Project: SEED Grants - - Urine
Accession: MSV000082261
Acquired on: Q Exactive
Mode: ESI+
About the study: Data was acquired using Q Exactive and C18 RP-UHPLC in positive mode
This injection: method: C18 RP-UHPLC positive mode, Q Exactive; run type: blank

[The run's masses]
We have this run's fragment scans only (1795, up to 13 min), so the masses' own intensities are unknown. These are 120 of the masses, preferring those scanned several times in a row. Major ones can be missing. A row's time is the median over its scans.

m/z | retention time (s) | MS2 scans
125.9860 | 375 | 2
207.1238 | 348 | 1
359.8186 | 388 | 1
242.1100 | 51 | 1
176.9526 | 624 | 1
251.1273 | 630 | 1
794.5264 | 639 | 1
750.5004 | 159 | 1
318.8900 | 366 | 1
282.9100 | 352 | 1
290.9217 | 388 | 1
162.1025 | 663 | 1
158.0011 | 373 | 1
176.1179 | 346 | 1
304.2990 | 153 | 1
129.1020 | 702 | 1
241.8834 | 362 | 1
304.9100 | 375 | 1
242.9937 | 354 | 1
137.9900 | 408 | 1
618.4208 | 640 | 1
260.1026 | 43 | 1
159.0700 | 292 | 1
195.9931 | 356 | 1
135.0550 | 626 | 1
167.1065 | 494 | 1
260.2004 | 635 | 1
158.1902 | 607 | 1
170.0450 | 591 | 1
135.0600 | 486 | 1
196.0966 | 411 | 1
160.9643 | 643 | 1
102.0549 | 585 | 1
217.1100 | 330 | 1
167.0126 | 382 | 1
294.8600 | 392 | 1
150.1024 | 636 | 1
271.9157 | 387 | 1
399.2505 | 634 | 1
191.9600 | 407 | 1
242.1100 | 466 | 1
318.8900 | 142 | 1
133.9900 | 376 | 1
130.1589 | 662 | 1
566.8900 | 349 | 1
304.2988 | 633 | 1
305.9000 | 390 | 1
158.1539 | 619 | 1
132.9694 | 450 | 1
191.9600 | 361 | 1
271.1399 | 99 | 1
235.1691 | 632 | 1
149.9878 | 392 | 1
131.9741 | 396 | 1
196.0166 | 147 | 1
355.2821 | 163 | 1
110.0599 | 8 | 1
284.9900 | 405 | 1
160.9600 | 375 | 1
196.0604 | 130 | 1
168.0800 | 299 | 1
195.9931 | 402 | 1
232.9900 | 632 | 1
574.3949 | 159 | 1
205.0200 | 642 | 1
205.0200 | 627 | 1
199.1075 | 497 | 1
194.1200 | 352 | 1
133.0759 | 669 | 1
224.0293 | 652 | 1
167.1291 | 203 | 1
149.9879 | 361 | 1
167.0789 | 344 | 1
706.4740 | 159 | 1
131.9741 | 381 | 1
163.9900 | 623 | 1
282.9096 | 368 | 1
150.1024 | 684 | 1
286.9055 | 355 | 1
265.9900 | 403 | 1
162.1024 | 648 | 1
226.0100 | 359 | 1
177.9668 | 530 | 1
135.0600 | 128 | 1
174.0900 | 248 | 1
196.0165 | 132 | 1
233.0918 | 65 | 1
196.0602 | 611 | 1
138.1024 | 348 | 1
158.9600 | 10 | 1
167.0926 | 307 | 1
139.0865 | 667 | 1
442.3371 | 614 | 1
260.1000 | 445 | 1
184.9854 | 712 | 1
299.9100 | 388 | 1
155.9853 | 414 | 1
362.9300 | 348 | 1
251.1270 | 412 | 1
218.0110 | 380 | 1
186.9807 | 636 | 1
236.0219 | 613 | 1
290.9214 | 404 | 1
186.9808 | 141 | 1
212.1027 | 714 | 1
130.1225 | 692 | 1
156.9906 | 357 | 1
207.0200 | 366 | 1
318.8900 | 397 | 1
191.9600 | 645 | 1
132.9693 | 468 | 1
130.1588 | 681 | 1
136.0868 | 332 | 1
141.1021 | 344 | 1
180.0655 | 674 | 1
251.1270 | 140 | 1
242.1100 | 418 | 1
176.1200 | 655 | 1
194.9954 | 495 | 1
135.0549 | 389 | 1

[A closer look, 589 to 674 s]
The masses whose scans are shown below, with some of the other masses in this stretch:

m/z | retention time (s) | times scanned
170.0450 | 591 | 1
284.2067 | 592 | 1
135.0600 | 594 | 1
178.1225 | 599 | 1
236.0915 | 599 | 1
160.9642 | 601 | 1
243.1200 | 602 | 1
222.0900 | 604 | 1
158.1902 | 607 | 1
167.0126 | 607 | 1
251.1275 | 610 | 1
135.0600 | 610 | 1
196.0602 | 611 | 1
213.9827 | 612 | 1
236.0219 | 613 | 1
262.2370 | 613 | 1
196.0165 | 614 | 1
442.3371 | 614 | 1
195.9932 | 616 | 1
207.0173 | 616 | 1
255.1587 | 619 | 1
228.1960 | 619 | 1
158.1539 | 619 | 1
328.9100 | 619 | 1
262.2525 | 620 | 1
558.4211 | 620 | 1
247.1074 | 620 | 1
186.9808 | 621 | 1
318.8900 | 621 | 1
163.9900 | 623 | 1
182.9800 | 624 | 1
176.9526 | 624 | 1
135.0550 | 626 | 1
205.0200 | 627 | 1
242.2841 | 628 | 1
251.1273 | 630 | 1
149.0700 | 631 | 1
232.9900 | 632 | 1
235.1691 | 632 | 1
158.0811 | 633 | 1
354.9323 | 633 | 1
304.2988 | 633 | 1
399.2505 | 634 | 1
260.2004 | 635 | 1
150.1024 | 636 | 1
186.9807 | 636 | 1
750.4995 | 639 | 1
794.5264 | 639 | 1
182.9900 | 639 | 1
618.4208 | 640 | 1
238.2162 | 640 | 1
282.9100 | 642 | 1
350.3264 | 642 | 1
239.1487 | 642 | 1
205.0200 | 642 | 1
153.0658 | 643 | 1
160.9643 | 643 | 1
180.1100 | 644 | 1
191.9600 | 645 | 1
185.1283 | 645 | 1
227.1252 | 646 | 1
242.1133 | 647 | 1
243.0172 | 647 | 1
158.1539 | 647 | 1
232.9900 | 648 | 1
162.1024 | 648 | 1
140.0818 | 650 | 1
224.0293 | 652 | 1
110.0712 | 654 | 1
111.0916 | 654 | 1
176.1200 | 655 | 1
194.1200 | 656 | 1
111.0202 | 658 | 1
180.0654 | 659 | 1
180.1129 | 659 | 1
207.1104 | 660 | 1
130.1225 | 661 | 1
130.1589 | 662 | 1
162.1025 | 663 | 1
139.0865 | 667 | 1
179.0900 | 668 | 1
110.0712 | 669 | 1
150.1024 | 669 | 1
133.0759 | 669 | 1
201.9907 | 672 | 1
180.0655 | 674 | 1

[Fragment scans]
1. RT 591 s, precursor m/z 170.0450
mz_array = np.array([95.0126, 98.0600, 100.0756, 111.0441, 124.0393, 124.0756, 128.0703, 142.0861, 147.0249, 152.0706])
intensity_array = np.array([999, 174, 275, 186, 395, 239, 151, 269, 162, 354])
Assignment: Likely N-(2-furoyl)glycine, O=C(O)CNC(=O)c1ccco1 or a close isomer (C7H7NO4, [M+H]+). Confidence 0.74.
Annotated peaks:
  95.0126 = C5H3O2+ (C2H5NO2 lost)
  98.0600 = C5H8NO+ (C2O3 lost)
  111.0441 = C6H7O2+ (CHNO2 lost)
  124.0393 = C6H6NO2+ (CH2O2 lost)
Chance of each structure for C7H7NO4 [M+H]+:
  0.25 N-(2-furoyl)glycine, O=C(O)CNC(=O)c1ccco1
  0.75 something else

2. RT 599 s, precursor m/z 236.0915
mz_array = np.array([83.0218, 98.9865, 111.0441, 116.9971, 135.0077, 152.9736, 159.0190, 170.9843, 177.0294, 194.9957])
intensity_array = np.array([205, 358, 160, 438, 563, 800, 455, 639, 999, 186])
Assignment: Probably not a sample metabolite as such: calcium adduct ion, CaC6H18N3O4+. Confidence 0.68.

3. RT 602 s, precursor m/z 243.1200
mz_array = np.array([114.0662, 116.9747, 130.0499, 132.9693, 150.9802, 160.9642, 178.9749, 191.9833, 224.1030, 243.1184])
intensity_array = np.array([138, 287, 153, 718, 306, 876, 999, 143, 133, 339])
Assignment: Fragments with one fitting formula: 114.0662 C4H8N3O+.

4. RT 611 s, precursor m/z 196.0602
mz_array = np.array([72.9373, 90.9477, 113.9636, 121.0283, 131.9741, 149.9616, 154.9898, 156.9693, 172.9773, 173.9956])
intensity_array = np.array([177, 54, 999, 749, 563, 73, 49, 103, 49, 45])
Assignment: Ion formula C9H10NO4+; adduct and structure open. Much of the strong signal is not assigned to this ion.

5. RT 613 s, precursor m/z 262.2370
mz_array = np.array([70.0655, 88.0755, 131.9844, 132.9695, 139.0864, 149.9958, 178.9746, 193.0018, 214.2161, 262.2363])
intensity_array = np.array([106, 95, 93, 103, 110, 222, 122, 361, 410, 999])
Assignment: Ion formula C14H32NO3+; adduct and structure open. This scan alone may not settle the call.

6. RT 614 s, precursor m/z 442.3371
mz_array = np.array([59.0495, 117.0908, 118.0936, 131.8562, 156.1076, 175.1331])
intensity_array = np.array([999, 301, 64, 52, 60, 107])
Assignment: Tentatively PPG (7), CC(O)COC(C)COC(C)COC(C)COC(C)COC(C)COC(C)CO (C21H44O8, [M+NH4]+). Confidence 0.67.
Annotated peaks:
  59.0495 = C3H7O+
  117.0908 = C6H13O2+
  175.1331 = C9H19O3+
Chance of each structure for C21H44O8 [M+NH4]+:
  0.67 PPG (7), CC(O)COC(C)COC(C)COC(C)COC(C)COC(C)COC(C)CO
  0.03 CC(O)COCC(C)OCC(C)OCC(C)OCC(C)OCC(C)OCC(C)O
  0.30 something else

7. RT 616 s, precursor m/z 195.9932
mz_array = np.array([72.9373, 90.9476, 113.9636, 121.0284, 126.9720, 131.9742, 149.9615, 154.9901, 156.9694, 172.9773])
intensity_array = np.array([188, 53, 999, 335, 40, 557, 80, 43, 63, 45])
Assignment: Reads as inorganic or metal-containing ion. Confidence 0.80.

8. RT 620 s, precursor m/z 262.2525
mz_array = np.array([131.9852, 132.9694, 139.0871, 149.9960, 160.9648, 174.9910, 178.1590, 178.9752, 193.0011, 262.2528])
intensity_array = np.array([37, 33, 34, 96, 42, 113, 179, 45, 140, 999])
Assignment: Unknown.

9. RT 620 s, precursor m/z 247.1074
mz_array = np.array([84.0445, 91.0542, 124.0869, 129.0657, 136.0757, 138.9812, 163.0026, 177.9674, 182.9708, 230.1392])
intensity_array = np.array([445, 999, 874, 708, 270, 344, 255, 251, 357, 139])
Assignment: Tentatively Antineoplaston A10, O=C1CCC(NC(=O)Cc2ccccc2)C(=O)N1 (C13H14N2O3, [M+H]+). Confidence 0.58.
Annotated peaks:
  84.0445 = C4H6NO+ (C9H9NO2 lost)
  91.0542 = C7H7+ (C6H8N2O3 lost)
  129.0657 = C5H9N2O2+ (C8H6O lost)
  136.0757 = C8H10NO+ (C5H5NO2 lost)
Chance of each structure:
  0.58 Antineoplaston A10, O=C1CCC(NC(=O)Cc2ccccc2)C(=O)N1 as [M+H]+
  0.04 Phenylacetylglutamine, NC(=O)CCC(NC(=O)Cc1ccccc1)C(=O)O as [M+H-H2O]+
  0.03 O=C1CCC(NC(=O)C2=CC=CCC=C2)C(=O)N1 as [M+H]+
  0.35 something else

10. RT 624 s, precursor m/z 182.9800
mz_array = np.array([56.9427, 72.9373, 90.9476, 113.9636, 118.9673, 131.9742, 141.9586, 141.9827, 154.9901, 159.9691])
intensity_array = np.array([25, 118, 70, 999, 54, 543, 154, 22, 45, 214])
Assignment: Reads as inorganic or metal-containing ion. Confidence 0.80.

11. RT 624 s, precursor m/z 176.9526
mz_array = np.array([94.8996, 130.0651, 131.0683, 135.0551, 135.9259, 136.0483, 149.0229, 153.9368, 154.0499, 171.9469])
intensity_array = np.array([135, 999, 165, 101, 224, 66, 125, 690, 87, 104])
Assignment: Not annotated.

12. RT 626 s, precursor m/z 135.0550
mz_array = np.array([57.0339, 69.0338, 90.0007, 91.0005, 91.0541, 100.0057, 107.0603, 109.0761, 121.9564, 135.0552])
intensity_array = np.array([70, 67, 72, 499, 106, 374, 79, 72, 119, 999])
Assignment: Best ion formula, uncertain: C7H7N2O+. The call may need more than this one scan.

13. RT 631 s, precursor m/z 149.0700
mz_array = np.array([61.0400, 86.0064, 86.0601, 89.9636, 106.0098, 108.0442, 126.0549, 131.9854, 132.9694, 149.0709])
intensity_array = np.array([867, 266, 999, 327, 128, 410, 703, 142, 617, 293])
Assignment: Best ion formula, uncertain: C8H9N2O+.

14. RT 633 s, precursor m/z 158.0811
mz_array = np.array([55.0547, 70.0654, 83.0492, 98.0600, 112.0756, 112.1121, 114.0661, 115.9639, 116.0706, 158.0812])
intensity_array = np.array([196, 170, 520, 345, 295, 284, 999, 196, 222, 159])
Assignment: Likely formula C7H11NO3 ([M+H]+, ion C7H12NO3+). Confidence 0.87.
Annotated peaks:
  55.0547 = C4H7+ (C3H5NO3 lost)
  70.0654 = C4H8N+ (C3H4O3 lost)
  83.0492 = C5H7O+ (C2H5NO2 lost)
  98.0600 = C5H8NO+ (C2H4O2 lost)
  112.0756 = C6H10NO+ (CH2O2 lost)
  116.0706 = C5H10NO2+ (C2H2O lost)
  158.0812 = precursor

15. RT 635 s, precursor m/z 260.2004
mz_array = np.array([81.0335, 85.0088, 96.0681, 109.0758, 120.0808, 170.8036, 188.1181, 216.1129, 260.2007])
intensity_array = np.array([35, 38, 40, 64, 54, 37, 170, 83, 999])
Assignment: Best ion formula, uncertain: C17H26NO+. This scan alone may not settle the call.

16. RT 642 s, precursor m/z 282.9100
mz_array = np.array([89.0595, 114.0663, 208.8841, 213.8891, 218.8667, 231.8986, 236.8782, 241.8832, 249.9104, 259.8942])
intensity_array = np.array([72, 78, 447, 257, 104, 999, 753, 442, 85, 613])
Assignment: Reads as inorganic or metal-containing ion. Confidence 0.80.

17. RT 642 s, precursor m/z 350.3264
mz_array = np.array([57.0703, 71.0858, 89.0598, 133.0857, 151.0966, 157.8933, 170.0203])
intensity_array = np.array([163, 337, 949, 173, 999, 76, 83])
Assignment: Tentatively 2-[2-(2-tridecoxyethoxy)ethoxy]ethanol, CCCCCCCCCCCCCOCCOCCOCCO or a related isomer (C19H40O4, [M+NH4]+). Confidence 0.57.
Annotated peaks:
  57.0703 = C4H9+
  71.0858 = C5H11+
  151.0966 = C6H15O4+ (C13H29N lost)

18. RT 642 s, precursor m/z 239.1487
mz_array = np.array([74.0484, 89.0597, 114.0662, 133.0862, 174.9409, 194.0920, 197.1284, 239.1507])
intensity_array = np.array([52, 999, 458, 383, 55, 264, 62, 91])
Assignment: Likely pentaethylene glycol, OCCOCCOCCOCCOCCO (C10H22O6, [M+H]+). Confidence 0.71.
Annotated peaks:
  89.0597 = C4H9O2+ (piece *CCOCCO)
  133.0862 = C6H13O3+ (piece *CCOCCOCCO)
  239.1507 = precursor
Chance of each structure for C10H22O6 [M+H]+:
  0.71 pentaethylene glycol, OCCOCCOCCOCCOCCO
  0.29 something else

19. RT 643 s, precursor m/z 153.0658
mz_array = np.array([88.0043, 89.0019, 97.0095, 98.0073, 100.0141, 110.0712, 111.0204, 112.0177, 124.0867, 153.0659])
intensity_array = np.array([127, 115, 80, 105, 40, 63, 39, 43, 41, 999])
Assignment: Likely formula C7H8N2O2 ([M+H]+, ion C7H9N2O2+).

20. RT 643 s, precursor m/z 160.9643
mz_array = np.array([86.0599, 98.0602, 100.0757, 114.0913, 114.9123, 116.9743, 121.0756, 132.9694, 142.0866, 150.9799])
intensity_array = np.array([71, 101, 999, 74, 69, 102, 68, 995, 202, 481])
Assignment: Precursor loses CO to 132.9694, CO2 to 116.9743.

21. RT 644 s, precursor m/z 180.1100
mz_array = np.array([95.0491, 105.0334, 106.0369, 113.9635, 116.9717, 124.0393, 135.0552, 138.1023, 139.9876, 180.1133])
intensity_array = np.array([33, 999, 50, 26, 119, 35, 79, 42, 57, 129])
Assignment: Likely formula C9H13N3O ([M+H]+, ion C9H14N3O+). Confidence 0.79.
Annotated peaks:
  105.0334 = C7H5O+ (C2H9N3 lost)
  135.0552 = C7H7N2O+ (C2H7N lost)
  138.1023 = C7H12N3+ (C2H2O lost)
  180.1133 = precursor
Chance of each structure for C9H13N3O [M+H]+:
  0.12 N,N-bis(aminomethyl)benzamide, NCN(CN)C(=O)c1ccccc1
  0.88 something else

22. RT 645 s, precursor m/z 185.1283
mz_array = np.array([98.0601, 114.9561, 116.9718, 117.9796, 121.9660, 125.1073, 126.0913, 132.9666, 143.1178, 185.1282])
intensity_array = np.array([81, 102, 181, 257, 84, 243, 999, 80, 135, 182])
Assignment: Tentatively N-[3-(2-oxopyrrolidin-1-yl)propyl]acetamide, CC(=O)NCCCN1CCCC1=O or a related isomer (C9H16N2O2, [M+H]+). Confidence 0.52.
Annotated peaks:
  98.0601 = C5H8NO+ (C4H9NO lost)
  125.1073 = C7H13N2+ (C2H4O2 lost)
  126.0913 = C7H12NO+ (C2H5NO lost)
  143.1178 = C7H15N2O+ (C2H2O lost)
  185.1282 = precursor
Chance of each structure for C9H16N2O2 [M+H]+:
  0.40 N-[3-(2-oxopyrrolidin-1-yl)propyl]acetamide, CC(=O)NCCCN1CCCC1=O
  0.60 something else

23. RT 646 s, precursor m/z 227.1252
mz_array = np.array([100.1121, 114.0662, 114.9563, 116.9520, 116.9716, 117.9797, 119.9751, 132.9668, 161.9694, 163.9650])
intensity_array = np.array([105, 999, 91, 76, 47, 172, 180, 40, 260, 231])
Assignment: Reads as inorganic or metal-containing ion. Confidence 0.80.

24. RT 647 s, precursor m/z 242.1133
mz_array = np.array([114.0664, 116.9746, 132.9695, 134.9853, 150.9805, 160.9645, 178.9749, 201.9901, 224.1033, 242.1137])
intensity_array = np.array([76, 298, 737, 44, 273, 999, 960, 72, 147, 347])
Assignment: Reads as inorganic or metal-containing ion. Confidence 0.80.

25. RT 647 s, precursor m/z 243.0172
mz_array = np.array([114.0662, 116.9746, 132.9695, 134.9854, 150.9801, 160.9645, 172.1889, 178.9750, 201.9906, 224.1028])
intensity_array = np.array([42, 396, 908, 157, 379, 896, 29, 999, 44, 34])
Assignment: Reads as inorganic or metal-containing ion. Confidence 0.80.

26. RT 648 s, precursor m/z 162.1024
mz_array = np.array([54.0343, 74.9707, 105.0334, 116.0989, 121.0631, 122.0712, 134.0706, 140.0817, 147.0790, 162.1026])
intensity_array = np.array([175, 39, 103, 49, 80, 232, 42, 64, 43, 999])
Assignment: Likely formula C9H11N3 ([M+H]+, ion C9H12N3+). Confidence 0.80.
Annotated peaks:
  54.0343 = C3H4N+ (C6H8N2 lost)
  121.0631 = C6H7N3+•
  122.0712 = C6H8N3+ (C3H4 lost)
  134.0706 = C7H8N3+ (C2H4 lost)
  147.0790 = C8H9N3+•
  162.1026 = precursor
Chance of each structure for C9H11N3 [M+H]+:
  0.16 5-(cyclopenten-1-yl)pyridazin-4-amine, Nc1cnncc1C1=CCCC1
  0.09 6-prop-1-en-2-yl-5,7-dihydropyrrolo[3,4-b]pyrazine, C=C(C)N1Cc2nccnc2C1
  0.04 1-cyclopropyl-5-ethynyl-4-methylimidazol-2-amine, C#Cc1c(C)nc(N)n1C1CC1
  0.71 something else

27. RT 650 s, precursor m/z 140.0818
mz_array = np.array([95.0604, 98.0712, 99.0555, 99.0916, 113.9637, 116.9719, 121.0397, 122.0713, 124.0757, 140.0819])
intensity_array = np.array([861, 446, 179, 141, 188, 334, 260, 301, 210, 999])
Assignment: Likely formula C6H9N3O ([M+H]+, ion C6H10N3O+). Confidence 0.82.
Annotated peaks:
  95.0604 = C5H7N2+ (CH3NO lost)
  98.0712 = C4H8N3+ (C2H2O lost)
  99.0555 = C4H7N2O+ (C2H3N lost)
  122.0713 = C6H8N3+ (H2O lost)
  140.0819 = precursor

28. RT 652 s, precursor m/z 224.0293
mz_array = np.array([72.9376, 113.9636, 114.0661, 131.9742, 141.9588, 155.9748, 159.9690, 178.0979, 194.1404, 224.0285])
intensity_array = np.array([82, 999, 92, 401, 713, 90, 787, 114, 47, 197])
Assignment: Reads as inorganic or metal-containing ion. Confidence 0.80.

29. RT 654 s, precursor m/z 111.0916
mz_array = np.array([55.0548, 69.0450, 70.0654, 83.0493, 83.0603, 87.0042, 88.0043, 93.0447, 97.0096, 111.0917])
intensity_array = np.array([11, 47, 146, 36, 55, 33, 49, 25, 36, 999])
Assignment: Ion formula C6H11N2+; adduct and structure open. This scan alone may not settle the call. Confidence 0.98.
Annotated peaks:
  55.0548 = C4H7+ (C2H4N2 lost)
  69.0450 = C3H5N2+ (C3H6 lost)
  70.0654 = C4H8N+ (C2H3N lost)
  83.0603 = C4H7N2+ (C2H4 lost)
  111.0917 = precursor

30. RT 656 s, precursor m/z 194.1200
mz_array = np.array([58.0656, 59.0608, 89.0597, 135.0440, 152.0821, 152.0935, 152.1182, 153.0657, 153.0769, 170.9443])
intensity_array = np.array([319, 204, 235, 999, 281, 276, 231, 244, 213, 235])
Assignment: Fragments with one fitting formula: 89.0597 C4H9O2+, 58.0656 C3H8N+. Commonly read as 89.0597 (polyethylene glycol unit), though other structures fit.

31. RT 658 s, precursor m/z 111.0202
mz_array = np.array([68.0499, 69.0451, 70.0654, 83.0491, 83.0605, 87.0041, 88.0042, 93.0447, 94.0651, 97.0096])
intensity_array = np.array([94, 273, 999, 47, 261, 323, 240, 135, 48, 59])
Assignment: Unassigned.

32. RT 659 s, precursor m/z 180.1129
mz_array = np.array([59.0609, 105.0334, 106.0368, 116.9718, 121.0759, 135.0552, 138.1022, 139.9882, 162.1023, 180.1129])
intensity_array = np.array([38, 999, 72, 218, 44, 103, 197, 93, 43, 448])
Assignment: Likely formula C9H13N3O ([M+H]+, ion C9H14N3O+). Confidence 0.83.
Annotated peaks:
  105.0334 = C7H5O+ (C2H9N3 lost)
  121.0759 = C7H9N2+ (C2H5NO lost)
  135.0552 = C7H7N2O+ (C2H7N lost)
  138.1022 = C7H12N3+ (C2H2O lost)
  162.1023 = C9H12N3+ (H2O lost)
  180.1129 = precursor

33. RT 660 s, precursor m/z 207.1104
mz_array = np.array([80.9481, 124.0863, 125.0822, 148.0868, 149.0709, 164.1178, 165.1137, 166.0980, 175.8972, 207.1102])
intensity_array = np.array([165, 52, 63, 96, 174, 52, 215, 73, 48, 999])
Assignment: Best ion formula, uncertain: C9H16N2NaO2+. Another ion of the same compound would help confirm this.

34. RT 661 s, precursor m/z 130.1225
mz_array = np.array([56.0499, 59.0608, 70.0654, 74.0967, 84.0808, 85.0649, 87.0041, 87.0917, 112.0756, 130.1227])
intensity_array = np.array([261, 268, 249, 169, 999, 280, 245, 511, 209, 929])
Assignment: Likely formula C7H15NO ([M+H]+, ion C7H16NO+). Confidence 0.74.
Annotated peaks:
  56.0499 = C3H6N+ (C4H10O lost)
  70.0654 = C4H8N+ (C3H8O lost)
  74.0967 = C4H12N+ (C3H4O lost)
  84.0808 = C5H10N+ (C2H6O lost)
  85.0649 = C5H9O+ (C2H7N lost)
  130.1227 = precursor

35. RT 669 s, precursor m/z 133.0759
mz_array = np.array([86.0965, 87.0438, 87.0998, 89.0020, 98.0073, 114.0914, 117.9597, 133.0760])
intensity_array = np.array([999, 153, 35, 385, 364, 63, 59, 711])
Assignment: Best ion formula, uncertain: C8H9N2+. Another ion of the same compound would help confirm this. Much of the strong signal is not assigned to this ion.

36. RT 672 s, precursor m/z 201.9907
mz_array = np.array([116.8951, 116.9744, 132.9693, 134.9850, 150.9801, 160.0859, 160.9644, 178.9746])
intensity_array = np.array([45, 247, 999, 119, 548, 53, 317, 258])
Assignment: Reads as inorganic or metal-containing ion. Confidence 0.80.

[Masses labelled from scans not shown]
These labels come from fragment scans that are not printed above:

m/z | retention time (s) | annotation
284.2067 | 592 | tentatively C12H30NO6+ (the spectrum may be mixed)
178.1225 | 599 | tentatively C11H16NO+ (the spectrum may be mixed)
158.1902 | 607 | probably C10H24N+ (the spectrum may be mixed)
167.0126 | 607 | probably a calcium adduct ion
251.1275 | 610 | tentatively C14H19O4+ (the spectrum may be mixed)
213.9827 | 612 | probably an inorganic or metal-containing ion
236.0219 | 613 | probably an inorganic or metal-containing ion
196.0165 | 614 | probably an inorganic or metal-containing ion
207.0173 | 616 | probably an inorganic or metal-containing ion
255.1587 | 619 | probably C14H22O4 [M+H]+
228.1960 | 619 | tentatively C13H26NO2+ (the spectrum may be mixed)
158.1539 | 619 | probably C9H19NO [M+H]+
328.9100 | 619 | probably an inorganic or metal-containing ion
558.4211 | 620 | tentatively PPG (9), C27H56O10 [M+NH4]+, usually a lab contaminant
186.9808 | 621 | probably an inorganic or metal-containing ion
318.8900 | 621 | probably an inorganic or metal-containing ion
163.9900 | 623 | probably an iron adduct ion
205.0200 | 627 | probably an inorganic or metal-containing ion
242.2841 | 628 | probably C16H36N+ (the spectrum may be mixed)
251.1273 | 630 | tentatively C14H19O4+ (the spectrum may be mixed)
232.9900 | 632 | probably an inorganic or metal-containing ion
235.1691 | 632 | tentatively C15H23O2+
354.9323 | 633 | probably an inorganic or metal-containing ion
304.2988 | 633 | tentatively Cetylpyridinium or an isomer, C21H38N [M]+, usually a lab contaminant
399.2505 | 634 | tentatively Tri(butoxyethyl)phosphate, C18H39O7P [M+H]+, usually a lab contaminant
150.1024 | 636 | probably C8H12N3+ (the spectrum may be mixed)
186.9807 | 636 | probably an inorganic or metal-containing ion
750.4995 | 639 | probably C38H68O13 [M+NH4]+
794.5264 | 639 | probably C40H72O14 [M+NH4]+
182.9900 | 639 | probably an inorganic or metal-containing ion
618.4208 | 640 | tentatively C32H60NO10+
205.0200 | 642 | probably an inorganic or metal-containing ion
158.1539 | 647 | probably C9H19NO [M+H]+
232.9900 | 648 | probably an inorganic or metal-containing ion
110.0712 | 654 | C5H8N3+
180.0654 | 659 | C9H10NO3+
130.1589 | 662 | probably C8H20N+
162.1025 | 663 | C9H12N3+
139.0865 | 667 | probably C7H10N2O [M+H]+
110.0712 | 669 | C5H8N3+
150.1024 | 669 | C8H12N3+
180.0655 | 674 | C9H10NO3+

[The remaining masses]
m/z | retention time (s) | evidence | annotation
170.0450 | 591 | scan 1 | likely N-(2-furoyl)glycine or an isomer, C7H7NO4 [M+H]+
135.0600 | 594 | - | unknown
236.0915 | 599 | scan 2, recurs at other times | probably a calcium adduct ion (perhaps background, or a peak's tail)
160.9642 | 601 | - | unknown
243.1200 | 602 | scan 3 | unknown
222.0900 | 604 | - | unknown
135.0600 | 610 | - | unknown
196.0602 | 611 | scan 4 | probably C9H10NO4+ (the spectrum may be mixed)
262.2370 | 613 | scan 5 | probably C14H32NO3+
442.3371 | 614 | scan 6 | tentatively PPG (7), C21H44O8 [M+NH4]+, usually a lab contaminant
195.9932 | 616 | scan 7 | probably an inorganic or metal-containing ion
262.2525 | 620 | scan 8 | unknown
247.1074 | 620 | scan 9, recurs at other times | tentatively Antineoplaston A10, C13H14N2O3 [M+H]+ (perhaps background, or a peak's tail)
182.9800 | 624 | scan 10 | probably an inorganic or metal-containing ion
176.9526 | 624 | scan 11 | unknown
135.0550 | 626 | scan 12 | tentatively C7H7N2O+
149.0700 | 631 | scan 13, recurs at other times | tentatively C8H9N2O+ (perhaps background, or a peak's tail)
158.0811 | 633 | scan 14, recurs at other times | probably C7H11NO3 [M+H]+ (perhaps background, or a peak's tail)
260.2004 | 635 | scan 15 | tentatively C17H26NO+
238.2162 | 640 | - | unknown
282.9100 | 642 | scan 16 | probably an inorganic or metal-containing ion
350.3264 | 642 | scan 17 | tentatively 2-[2-(2-tridecoxyethoxy)ethoxy]ethanol or an isomer, C19H40O4 [M+NH4]+, usually a lab contaminant
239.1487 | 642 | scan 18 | likely pentaethylene glycol, C10H22O6 [M+H]+, usually a lab contaminant
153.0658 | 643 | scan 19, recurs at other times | probably C7H8N2O2 [M+H]+ (perhaps background, or a peak's tail)
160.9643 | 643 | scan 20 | unknown
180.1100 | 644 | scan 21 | probably C9H13N3O [M+H]+
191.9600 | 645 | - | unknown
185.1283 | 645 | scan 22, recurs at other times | tentatively N-[3-(2-oxopyrrolidin-1-yl)propyl]acetamide or an isomer, C9H16N2O2 [M+H]+ (perhaps background, or a peak's tail)
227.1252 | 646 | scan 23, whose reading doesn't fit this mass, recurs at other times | unknown (perhaps background, or a peak's tail)
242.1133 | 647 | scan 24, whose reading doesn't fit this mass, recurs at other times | unknown (perhaps background, or a peak's tail)
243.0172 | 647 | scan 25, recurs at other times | probably an inorganic or metal-containing ion (perhaps background, or a peak's tail)
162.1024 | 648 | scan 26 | probably C9H11N3 [M+H]+
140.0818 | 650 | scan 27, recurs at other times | probably C6H9N3O [M+H]+ (perhaps background, or a peak's tail)
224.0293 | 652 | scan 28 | probably an inorganic or metal-containing ion
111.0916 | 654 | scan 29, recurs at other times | probably C6H11N2+ (perhaps background, or a peak's tail)
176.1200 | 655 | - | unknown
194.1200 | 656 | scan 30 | unknown
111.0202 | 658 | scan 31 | unknown
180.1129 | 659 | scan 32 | probably C9H13N3O [M+H]+
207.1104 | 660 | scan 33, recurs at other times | tentatively C9H16N2NaO2+ (perhaps background, or a peak's tail)
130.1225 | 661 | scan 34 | probably C7H15NO [M+H]+
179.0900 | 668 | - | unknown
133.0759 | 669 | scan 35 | tentatively C8H9N2+ (the spectrum may be mixed)
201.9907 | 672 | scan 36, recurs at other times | probably an inorganic or metal-containing ion (perhaps background, or a peak's tail)